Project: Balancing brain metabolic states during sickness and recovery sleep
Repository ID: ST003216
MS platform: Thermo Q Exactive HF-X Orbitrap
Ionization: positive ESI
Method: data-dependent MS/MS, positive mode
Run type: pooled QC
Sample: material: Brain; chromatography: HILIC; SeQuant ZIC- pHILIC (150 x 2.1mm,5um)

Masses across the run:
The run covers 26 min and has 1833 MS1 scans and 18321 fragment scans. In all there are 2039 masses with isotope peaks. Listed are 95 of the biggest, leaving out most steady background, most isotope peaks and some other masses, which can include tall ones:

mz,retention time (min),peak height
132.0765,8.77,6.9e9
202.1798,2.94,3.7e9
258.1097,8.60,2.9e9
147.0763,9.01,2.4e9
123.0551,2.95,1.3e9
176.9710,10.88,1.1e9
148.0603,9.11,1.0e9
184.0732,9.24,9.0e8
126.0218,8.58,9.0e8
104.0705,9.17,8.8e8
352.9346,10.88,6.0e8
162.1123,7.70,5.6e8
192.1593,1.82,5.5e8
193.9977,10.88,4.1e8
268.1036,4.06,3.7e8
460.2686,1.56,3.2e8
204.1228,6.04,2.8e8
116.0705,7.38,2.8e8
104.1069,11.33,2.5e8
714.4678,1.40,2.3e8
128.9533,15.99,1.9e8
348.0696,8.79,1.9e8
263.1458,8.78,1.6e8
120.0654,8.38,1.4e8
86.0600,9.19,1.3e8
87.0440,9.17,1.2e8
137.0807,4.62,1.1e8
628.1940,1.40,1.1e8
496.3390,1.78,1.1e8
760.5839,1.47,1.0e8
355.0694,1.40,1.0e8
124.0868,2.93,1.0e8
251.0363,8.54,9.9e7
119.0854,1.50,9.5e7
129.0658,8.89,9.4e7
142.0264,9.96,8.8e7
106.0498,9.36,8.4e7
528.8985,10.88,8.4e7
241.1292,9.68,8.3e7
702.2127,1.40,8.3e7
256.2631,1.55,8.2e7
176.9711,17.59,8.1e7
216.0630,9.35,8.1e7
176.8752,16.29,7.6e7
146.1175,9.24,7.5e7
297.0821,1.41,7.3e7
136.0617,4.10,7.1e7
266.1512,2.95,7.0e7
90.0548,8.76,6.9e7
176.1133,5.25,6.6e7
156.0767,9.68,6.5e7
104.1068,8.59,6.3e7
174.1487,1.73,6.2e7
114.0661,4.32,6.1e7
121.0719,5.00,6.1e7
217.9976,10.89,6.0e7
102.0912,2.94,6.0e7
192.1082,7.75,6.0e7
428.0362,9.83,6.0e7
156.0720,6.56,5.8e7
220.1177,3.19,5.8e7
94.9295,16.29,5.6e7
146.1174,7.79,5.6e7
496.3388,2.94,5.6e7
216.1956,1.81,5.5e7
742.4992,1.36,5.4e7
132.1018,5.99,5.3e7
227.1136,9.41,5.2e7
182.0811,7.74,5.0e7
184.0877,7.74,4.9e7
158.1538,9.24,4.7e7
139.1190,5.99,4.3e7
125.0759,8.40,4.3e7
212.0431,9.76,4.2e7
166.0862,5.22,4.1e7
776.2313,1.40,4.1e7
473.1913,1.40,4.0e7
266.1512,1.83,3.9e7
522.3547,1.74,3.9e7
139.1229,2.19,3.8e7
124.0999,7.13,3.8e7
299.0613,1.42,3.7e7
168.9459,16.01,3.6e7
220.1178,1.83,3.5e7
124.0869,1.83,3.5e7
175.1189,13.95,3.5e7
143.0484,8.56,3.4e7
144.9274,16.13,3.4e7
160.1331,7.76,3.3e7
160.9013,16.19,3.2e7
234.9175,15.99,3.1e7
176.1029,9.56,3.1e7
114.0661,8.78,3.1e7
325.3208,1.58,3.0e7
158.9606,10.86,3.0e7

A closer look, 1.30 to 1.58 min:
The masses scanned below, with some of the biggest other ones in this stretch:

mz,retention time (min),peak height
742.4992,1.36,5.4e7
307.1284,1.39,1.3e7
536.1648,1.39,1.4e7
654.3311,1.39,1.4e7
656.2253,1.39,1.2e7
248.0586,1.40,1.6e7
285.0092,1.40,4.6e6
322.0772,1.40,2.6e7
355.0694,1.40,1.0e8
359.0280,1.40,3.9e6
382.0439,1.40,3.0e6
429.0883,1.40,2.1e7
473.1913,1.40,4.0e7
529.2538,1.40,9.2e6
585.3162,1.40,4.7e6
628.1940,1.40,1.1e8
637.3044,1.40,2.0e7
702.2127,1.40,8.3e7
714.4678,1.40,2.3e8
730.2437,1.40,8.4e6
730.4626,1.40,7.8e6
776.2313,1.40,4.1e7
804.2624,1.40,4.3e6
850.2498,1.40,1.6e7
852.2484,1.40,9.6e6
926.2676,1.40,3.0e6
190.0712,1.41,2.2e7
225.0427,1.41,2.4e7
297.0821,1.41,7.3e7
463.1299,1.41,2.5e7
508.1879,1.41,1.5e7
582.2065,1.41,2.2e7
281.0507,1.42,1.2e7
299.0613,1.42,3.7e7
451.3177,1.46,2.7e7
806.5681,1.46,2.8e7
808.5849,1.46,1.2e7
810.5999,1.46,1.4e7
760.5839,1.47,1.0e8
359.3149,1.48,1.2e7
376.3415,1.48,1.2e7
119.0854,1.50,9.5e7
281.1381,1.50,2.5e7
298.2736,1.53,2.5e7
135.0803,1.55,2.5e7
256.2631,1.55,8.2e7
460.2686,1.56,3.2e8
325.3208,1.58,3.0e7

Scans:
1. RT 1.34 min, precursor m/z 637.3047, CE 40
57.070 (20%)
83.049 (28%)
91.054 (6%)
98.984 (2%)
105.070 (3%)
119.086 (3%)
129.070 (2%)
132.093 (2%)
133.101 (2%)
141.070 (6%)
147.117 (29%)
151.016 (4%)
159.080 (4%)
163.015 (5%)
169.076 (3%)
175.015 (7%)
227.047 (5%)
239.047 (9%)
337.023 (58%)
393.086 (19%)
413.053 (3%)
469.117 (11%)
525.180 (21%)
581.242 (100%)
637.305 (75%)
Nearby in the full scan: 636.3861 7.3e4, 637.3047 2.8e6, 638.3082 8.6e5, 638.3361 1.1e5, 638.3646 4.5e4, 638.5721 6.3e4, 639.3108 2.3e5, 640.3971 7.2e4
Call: Best ion formula, uncertain: C33H51O8P2+. (p = 0.66).
Chance of each structure for C33H50O8P2 [M+H]+:
  49% CC(C)(C)c1ccc(OP2(=O)OCC3(CO2)COP(=O)(Oc2ccc(C(C)(C)C)cc2C(C)(C)C)OC3)c(C(C)(C)C)c1
  51% other
Fragment ions:
  m/z 57.070 C4H9+
  m/z 83.049 C5H7O+
  m/z 91.054 C7H7+
  m/z 141.070 C11H9+
  m/z 147.117 C11H15+
  m/z 163.015 C5H8O4P+
  m/z 175.015 C6H8O4P+
  m/z 227.047 C10H12O4P+
  m/z 239.047 C11H12O4P+
  m/z 337.023 C11H15O8P2+
  m/z 393.086 C15H23O8P2+
  m/z 469.117 C21H27O8P2+
  m/z 525.180 C25H35O8P2+
  m/z 581.242 C29H43O8P2+ loss of C4H8
  m/z 637.305 precursor

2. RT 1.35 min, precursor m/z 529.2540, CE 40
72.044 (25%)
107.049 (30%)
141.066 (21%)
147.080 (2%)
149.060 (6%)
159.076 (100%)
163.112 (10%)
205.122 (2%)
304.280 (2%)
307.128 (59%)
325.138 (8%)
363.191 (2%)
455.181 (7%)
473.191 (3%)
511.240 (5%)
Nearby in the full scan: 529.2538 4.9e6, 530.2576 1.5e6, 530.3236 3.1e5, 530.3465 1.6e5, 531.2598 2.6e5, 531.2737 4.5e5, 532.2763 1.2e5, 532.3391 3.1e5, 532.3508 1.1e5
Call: Likely formula C28H36N2O8 ([M+H]+, ion C28H37N2O8+). (p = 0.88).
Chance of each structure for C28H36N2O8 [M+H]+:
  19% CC(C)(C)c1cc(CCC(=O)OCCNC(=O)C(=O)NCCOC(=O)CCc2ccc(O)cc2)ccc1O (in silico)
  81% other
Fragment ions:
  m/z 72.044 C3H6NO+
  m/z 107.049 C7H7O+
  m/z 141.066 C6H9N2O2+
  m/z 149.060 C9H9O2+
  m/z 159.076 C6H11N2O3+
  m/z 163.112 C11H15O+
  m/z 307.128 C15H19N2O5+
  m/z 325.138 C15H21N2O6+
  m/z 455.181 C24H27N2O7+ loss of C4H10O

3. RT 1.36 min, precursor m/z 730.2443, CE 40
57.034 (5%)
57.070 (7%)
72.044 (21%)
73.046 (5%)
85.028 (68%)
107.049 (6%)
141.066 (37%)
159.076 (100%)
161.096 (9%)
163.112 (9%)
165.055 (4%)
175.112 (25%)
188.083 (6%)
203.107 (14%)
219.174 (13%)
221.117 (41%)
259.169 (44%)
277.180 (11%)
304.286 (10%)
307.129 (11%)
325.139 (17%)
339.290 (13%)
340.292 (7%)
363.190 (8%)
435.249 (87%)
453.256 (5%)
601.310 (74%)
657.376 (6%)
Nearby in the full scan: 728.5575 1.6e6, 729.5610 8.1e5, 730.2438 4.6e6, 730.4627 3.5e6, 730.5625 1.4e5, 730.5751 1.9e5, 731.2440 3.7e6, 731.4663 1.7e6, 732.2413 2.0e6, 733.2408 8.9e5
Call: By mass alone: 159.076 C6H11N2O3+, 141.066 C6H9N2O2+, 107.049 C7H7O+, 85.028 C4H5O2+, 72.044 C3H6NO+, 57.070 C4H9+. No formula scored well. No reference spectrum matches.

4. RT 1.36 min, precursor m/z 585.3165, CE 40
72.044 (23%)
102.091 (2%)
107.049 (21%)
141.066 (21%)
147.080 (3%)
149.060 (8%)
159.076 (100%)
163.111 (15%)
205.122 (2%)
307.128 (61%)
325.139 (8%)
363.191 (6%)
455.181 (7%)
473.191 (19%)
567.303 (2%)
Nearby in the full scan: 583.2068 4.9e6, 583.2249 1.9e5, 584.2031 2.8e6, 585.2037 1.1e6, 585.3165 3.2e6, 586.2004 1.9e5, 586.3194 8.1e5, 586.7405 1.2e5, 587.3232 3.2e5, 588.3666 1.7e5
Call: Likely CC(C)(C)c1cc(CCC(=O)OCCNC(=O)C(=O)NCCOC(=O)CCc2ccc(O)c(C(C)(C)C)c2)ccc1O (C32H44N2O8, [M+H]+). (p = 0.71). Class: Carboxylic acids and derivatives.
Chance of each structure for C32H44N2O8 [M+H]+:
  71% CC(C)(C)c1cc(CCC(=O)OCCNC(=O)C(=O)NCCOC(=O)CCc2ccc(O)c(C(C)(C)C)c2)ccc1O
  29% other
Fragment ions:
  m/z 72.044 C3H6NO+
  m/z 107.049 C7H7O+ hydroxybenzyl
  m/z 141.066 C6H9N2O2+
  m/z 149.060 C9H9O2+
  m/z 159.076 C6H11N2O3+
  m/z 163.111 C11H15O+
  m/z 307.128 C15H19N2O5+
  m/z 325.139 C15H21N2O6+
  m/z 363.191 C19H27N2O5+
  m/z 455.181 C24H27N2O7+
  m/z 473.191 C24H29N2O8+

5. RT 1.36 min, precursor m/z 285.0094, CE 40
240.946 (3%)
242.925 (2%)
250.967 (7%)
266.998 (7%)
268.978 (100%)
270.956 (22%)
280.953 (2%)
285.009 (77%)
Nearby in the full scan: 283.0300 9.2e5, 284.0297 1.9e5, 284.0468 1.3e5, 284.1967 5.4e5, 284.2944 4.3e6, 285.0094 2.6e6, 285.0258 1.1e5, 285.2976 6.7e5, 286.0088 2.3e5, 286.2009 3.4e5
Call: Likely inorganic or metal-containing ion. (p = 0.80)

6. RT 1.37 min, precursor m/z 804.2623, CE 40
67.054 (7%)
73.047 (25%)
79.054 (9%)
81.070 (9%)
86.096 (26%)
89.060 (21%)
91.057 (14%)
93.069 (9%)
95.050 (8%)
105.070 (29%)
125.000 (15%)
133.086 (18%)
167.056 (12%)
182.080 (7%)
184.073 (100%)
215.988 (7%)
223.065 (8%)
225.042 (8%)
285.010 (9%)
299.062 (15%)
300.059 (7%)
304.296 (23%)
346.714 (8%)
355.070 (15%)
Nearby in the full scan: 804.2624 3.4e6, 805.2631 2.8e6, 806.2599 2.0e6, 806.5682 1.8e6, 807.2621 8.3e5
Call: By mass alone: 167.056 C6H7N4O2+, 133.086 C6H13O3+, 105.070 C8H9+, 93.069 C7H9+, 89.060 C4H9O2+, 86.096 C5H12N+, 81.070 C6H9+, 79.054 C6H7+, 67.054 C5H7+. Possible markers: 133.086 (polyethylene glycol unit), 89.060 (polyethylene glycol unit). No formula scored well. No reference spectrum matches.

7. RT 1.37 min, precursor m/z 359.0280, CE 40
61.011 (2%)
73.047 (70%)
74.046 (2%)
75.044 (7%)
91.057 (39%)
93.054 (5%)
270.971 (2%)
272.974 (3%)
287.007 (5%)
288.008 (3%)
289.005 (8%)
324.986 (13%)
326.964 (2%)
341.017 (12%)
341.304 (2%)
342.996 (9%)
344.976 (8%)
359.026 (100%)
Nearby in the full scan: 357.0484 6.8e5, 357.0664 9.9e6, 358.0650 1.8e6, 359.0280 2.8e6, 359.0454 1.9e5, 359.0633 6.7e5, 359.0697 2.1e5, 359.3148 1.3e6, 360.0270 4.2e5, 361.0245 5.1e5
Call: Precursor loses H2O to 341.017. By mass alone: 93.054 C3H9O3+, 75.044 C3H7O2+. No formula scored well. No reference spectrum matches.

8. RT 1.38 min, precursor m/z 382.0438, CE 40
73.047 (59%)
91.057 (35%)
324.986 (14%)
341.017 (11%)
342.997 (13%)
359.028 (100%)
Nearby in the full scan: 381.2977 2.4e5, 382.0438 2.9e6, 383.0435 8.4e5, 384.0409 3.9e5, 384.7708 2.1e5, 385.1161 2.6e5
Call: Likely siloxane background ion. (p = 0.95)

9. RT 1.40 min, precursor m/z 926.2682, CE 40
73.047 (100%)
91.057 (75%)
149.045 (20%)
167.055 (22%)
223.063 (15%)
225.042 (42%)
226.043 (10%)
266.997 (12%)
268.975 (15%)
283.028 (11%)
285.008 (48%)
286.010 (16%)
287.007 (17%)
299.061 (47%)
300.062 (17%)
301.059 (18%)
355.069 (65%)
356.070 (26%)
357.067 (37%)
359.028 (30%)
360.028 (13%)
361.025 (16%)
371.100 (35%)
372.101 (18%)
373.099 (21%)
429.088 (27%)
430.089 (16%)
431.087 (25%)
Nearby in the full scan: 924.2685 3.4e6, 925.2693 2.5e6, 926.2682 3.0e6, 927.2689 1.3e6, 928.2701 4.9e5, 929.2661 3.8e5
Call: Likely siloxane background ion. (p = 0.95)

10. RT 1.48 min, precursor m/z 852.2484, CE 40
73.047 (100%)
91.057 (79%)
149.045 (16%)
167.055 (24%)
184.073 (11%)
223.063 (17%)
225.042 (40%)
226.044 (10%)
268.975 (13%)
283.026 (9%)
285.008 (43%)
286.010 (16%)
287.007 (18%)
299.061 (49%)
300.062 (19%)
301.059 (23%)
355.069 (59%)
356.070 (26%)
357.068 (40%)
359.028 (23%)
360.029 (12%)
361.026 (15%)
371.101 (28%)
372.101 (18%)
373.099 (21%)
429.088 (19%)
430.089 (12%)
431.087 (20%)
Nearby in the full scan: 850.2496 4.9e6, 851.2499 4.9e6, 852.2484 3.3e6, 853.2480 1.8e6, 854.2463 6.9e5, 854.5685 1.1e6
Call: Likely siloxane background ion. (p = 0.95)

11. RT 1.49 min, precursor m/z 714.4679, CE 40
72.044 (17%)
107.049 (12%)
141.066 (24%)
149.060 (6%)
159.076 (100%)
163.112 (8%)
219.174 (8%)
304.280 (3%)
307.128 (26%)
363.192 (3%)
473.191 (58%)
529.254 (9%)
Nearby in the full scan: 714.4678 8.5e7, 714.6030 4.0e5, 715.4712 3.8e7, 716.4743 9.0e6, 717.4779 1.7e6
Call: Likely Antioxidant 697, CC(C)(C)c1cc(CCC(=O)OCCNC(=O)C(=O)NCCOC(=O)CCc2cc(C(C)(C)C)c(O)c(C(C)(C)C)c2)cc(C(C)(C)C)c1O (C40H60N2O8, [M+NH4]+). (p = 0.87).
Chance of each structure for C40H60N2O8 [M+NH4]+:
  87% Antioxidant 697, CC(C)(C)c1cc(CCC(=O)OCCNC(=O)C(=O)NCCOC(=O)CCc2cc(C(C)(C)C)c(O)c(C(C)(C)C)c2)cc(C(C)(C)C)c1O
  13% other
Fragment ions:
  m/z 72.044 C3H6NO+
  m/z 107.049 C7H7O+ hydroxybenzyl
  m/z 141.066 C6H9N2O2+
  m/z 149.060 C9H9O2+
  m/z 159.076 C6H11N2O3+
  m/z 163.112 C11H15O+
  m/z 219.174 C15H23O+
  m/z 307.128 C15H19N2O5+
  m/z 473.191 C24H29N2O8+
  m/z 529.254 C28H37N2O8+

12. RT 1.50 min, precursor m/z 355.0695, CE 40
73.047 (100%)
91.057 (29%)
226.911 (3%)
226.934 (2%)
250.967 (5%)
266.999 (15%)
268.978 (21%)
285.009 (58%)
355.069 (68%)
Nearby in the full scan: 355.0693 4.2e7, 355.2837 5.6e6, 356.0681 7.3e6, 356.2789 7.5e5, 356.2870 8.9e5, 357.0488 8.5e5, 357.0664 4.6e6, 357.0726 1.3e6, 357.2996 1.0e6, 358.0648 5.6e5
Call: Likely siloxane background ion. (p = 0.95)

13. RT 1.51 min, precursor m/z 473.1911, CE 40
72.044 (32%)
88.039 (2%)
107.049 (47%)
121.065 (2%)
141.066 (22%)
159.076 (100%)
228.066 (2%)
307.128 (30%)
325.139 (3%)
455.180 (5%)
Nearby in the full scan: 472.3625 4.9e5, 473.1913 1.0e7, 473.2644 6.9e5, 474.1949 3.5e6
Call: Appears at about the same time as scan 11, which has this ion among its fragments, so it may be a piece broken off in the ion source. From this scan alone: Best ion formula, uncertain: C24H29N2O8+. (p = 0.82).
Fragment ions:
  m/z 72.044 C3H6NO+
  m/z 107.049 C7H7O+
  m/z 141.066 C6H9N2O2+
  m/z 159.076 C6H11N2O3+
  m/z 307.128 C15H19N2O5+
  m/z 455.180 C24H27N2O7+ loss of H2O

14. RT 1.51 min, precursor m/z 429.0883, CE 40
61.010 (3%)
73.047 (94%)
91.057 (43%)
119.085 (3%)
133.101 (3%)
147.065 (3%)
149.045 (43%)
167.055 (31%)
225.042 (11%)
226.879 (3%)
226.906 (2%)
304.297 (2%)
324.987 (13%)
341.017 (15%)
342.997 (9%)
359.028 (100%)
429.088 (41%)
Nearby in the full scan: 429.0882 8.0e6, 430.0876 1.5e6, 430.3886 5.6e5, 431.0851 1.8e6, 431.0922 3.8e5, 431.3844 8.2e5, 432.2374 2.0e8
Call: Likely siloxane background ion. (p = 0.95)

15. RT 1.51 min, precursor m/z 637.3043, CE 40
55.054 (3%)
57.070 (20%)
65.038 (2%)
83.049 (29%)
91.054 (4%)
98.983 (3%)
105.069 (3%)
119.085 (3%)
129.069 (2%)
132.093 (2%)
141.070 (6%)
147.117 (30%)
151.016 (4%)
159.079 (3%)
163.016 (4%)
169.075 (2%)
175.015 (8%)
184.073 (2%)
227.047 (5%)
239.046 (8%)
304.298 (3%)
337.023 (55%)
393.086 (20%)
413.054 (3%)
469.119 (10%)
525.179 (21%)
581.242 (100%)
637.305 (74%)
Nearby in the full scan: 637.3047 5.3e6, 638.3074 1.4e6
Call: Best ion formula, uncertain: C33H51O8P2+. (p = 0.66).
Chance of each structure for C33H50O8P2 [M+H]+:
  49% CC(C)(C)c1ccc(OP2(=O)OCC3(CO2)COP(=O)(Oc2ccc(C(C)(C)C)cc2C(C)(C)C)OC3)c(C(C)(C)C)c1
  51% other
Fragment ions:
  m/z 57.070 C4H9+
  m/z 83.049 C5H7O+
  m/z 91.054 C7H7+
  m/z 141.070 C11H9+
  m/z 147.117 C11H15+
  m/z 151.016 C4H8O4P+
  m/z 163.016 C5H8O4P+
  m/z 175.015 C6H8O4P+
  m/z 227.047 C10H12O4P+
  m/z 239.046 C11H12O4P+
  m/z 337.023 C11H15O8P2+
  m/z 393.086 C15H23O8P2+
  m/z 469.119 C21H27O8P2+
  m/z 525.179 C25H35O8P2+
  m/z 581.242 C29H43O8P2+ loss of C4H8
  m/z 637.305 precursor

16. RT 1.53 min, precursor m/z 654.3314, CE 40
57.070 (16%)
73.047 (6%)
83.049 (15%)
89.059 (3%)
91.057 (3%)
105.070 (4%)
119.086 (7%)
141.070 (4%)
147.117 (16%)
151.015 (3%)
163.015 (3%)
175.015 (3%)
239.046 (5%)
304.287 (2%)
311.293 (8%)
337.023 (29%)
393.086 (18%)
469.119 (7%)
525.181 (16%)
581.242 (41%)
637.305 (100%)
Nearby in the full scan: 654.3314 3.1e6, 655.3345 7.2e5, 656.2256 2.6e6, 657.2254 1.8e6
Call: [M+NH4]+ of C33H50O8P2; best candidate, uncertain: CC(C)(C)c1ccc(OP2(=O)OCC3(CO2)COP(=O)(Oc2ccc(C(C)(C)C)cc2C(C)(C)C)OC3)c(C(C)(C)C)c1. (p = 0.64).
Chance of each structure for C33H50O8P2 [M+NH4]+:
  64% CC(C)(C)c1ccc(OP2(=O)OCC3(CO2)COP(=O)(Oc2ccc(C(C)(C)C)cc2C(C)(C)C)OC3)c(C(C)(C)C)c1
  36% other
Fragment ions:
  m/z 57.070 C4H9+
  m/z 83.049 C5H7O+
  m/z 105.070 C8H9+
  m/z 119.086 C9H11+
  m/z 141.070 C11H9+
  m/z 147.117 C11H15+
  m/z 239.046 C11H12O4P+
  m/z 311.293 C20H39O2+
  m/z 337.023 C11H15O8P2+
  m/z 393.086 C15H23O8P2+
  m/z 525.181 C25H35O8P2+
  m/z 581.242 C29H43O8P2+ loss of C4H11N
  m/z 637.305 C33H51O8P2+ loss of NH3

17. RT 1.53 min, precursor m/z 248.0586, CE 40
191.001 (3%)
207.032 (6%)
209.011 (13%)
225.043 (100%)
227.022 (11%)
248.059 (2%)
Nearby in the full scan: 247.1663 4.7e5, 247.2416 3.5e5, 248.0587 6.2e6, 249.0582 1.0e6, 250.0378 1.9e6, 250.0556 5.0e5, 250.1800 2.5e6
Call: Likely siloxane background ion. (p = 0.95)

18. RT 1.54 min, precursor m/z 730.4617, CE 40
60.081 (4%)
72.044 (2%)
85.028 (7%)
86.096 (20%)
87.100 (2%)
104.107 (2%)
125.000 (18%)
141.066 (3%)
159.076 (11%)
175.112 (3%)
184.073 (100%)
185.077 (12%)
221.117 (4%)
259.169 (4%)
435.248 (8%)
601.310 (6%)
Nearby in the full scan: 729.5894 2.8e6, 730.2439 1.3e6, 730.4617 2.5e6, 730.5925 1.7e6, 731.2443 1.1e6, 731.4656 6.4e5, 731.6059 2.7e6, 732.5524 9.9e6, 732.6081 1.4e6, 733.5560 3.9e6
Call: Probably PC 30:4;O2, C38H69NO10P, as [M]+. (p = 0.83) The spectrum may be mixed.
Fragment ions:
  m/z 85.028 C4H5O2+
  m/z 86.096 C5H12N+
  m/z 125.000 C2H6O4P+
  m/z 184.073 C5H15NO4P+
  m/z 221.117 C13H17O3+

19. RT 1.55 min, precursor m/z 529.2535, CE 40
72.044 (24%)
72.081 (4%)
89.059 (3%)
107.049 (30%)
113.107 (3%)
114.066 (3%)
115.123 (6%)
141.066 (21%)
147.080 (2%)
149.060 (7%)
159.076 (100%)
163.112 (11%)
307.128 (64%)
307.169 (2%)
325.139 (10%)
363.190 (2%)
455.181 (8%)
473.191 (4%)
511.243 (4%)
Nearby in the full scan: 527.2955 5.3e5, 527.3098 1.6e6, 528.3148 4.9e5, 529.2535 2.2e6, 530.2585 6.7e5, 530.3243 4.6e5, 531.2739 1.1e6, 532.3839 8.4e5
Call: Likely formula C28H36N2O8 ([M+H]+, ion C28H37N2O8+). (p = 0.87).
Chance of each structure for C28H36N2O8 [M+H]+:
  19% CC(C)(C)c1cc(CCC(=O)OCCNC(=O)C(=O)NCCOC(=O)CCc2ccc(O)cc2)ccc1O (in silico)
  81% other
Fragment ions:
  m/z 72.044 C3H6NO+
  m/z 72.081 C4H10N+
  m/z 107.049 C7H7O+
  m/z 115.123 C6H15N2+
  m/z 141.066 C6H9N2O2+
  m/z 149.060 C9H9O2+
  m/z 159.076 C6H11N2O3+
  m/z 163.112 C11H15O+
  m/z 307.128 C15H19N2O5+
  m/z 325.139 C15H21N2O6+
  m/z 455.181 C24H27N2O7+ loss of C4H10O
  m/z 511.243 C28H35N2O7+ loss of H2O

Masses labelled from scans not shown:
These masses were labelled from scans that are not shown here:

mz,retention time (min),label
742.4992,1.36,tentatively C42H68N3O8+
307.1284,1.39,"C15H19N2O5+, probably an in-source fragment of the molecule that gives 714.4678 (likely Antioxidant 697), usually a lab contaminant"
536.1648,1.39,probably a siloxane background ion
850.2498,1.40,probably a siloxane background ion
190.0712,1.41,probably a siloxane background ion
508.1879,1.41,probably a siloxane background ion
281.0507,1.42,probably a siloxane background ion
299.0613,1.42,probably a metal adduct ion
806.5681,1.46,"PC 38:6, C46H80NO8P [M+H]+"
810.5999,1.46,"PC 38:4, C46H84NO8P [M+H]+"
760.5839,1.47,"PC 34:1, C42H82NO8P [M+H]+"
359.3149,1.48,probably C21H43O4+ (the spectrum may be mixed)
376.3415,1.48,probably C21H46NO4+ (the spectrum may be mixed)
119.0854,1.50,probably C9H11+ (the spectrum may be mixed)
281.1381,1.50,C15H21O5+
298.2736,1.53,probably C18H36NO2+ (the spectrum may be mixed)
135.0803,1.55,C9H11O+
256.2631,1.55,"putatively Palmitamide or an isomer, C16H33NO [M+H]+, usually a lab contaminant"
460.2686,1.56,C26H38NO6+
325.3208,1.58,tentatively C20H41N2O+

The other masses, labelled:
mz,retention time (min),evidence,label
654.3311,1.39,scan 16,"tentatively CC(C)(C)c1ccc(OP2(=O)OCC3(CO2)COP(=O)(Oc2ccc(C(C)(C)C)cc2C(C)(C)C)OC3)c(C(C)(C)C)c1, C33H50O8P2 [M+NH4]+, usually a lab contaminant"
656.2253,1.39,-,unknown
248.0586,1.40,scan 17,probably a siloxane background ion
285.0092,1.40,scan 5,probably an inorganic or metal-containing ion
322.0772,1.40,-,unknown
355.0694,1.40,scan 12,probably a siloxane background ion
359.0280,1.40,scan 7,unknown
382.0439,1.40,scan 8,probably a siloxane background ion
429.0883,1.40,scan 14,probably a siloxane background ion
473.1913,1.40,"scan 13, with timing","C24H29N2O8+, probably an in-source fragment of the molecule that gives 714.4678 (likely Antioxidant 697), usually a lab contaminant"
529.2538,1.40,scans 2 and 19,probably C28H36N2O8 [M+H]+
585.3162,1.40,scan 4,"likely CC(C)(C)c1cc(CCC(=O)OCCNC(=O)C(=O)NCCOC(=O)CCc2ccc(O)c(C(C)(C)C)c2)ccc1O, C32H44N2O8 [M+H]+, usually a lab contaminant"
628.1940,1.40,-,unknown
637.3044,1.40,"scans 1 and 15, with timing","probably [M+H]+ of the molecule that gives 654.3311 (C33H50O8P2), usually a lab contaminant"
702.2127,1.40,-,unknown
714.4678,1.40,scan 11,"likely Antioxidant 697, C40H60N2O8 [M+NH4]+, usually a lab contaminant"
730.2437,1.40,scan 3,unknown
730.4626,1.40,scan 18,"likely PC 30:4;O2, C38H69NO10P [M]+ (the spectrum may be mixed)"
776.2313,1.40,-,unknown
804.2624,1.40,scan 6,unknown
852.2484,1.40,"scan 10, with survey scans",probably an isotope peak of 850.2498
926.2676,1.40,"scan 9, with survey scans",probably an isotope peak of 924.2686
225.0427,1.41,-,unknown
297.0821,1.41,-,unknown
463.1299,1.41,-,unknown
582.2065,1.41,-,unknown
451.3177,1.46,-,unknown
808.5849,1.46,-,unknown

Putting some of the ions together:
- At 1.39 min, 2 masses probably come from one molecule, tentatively CC(C)(C)c1ccc(OP2(=O)OCC3(CO2)COP(=O)(Oc2ccc(C(C)(C)C)cc2C(C)(C)C)OC3)c(C(C)(C)C)c1 (C33H50O8P2), usually a lab contaminant: 654.3311 [M+NH4]+ and 637.3044 [M+H]+.
- At 1.40 min, 3 masses probably come from one molecule, likely Antioxidant 697 (C40H60N2O8), usually a lab contaminant: 714.4678 [M+NH4]+, 307.1284 fragment and 473.1913 fragment.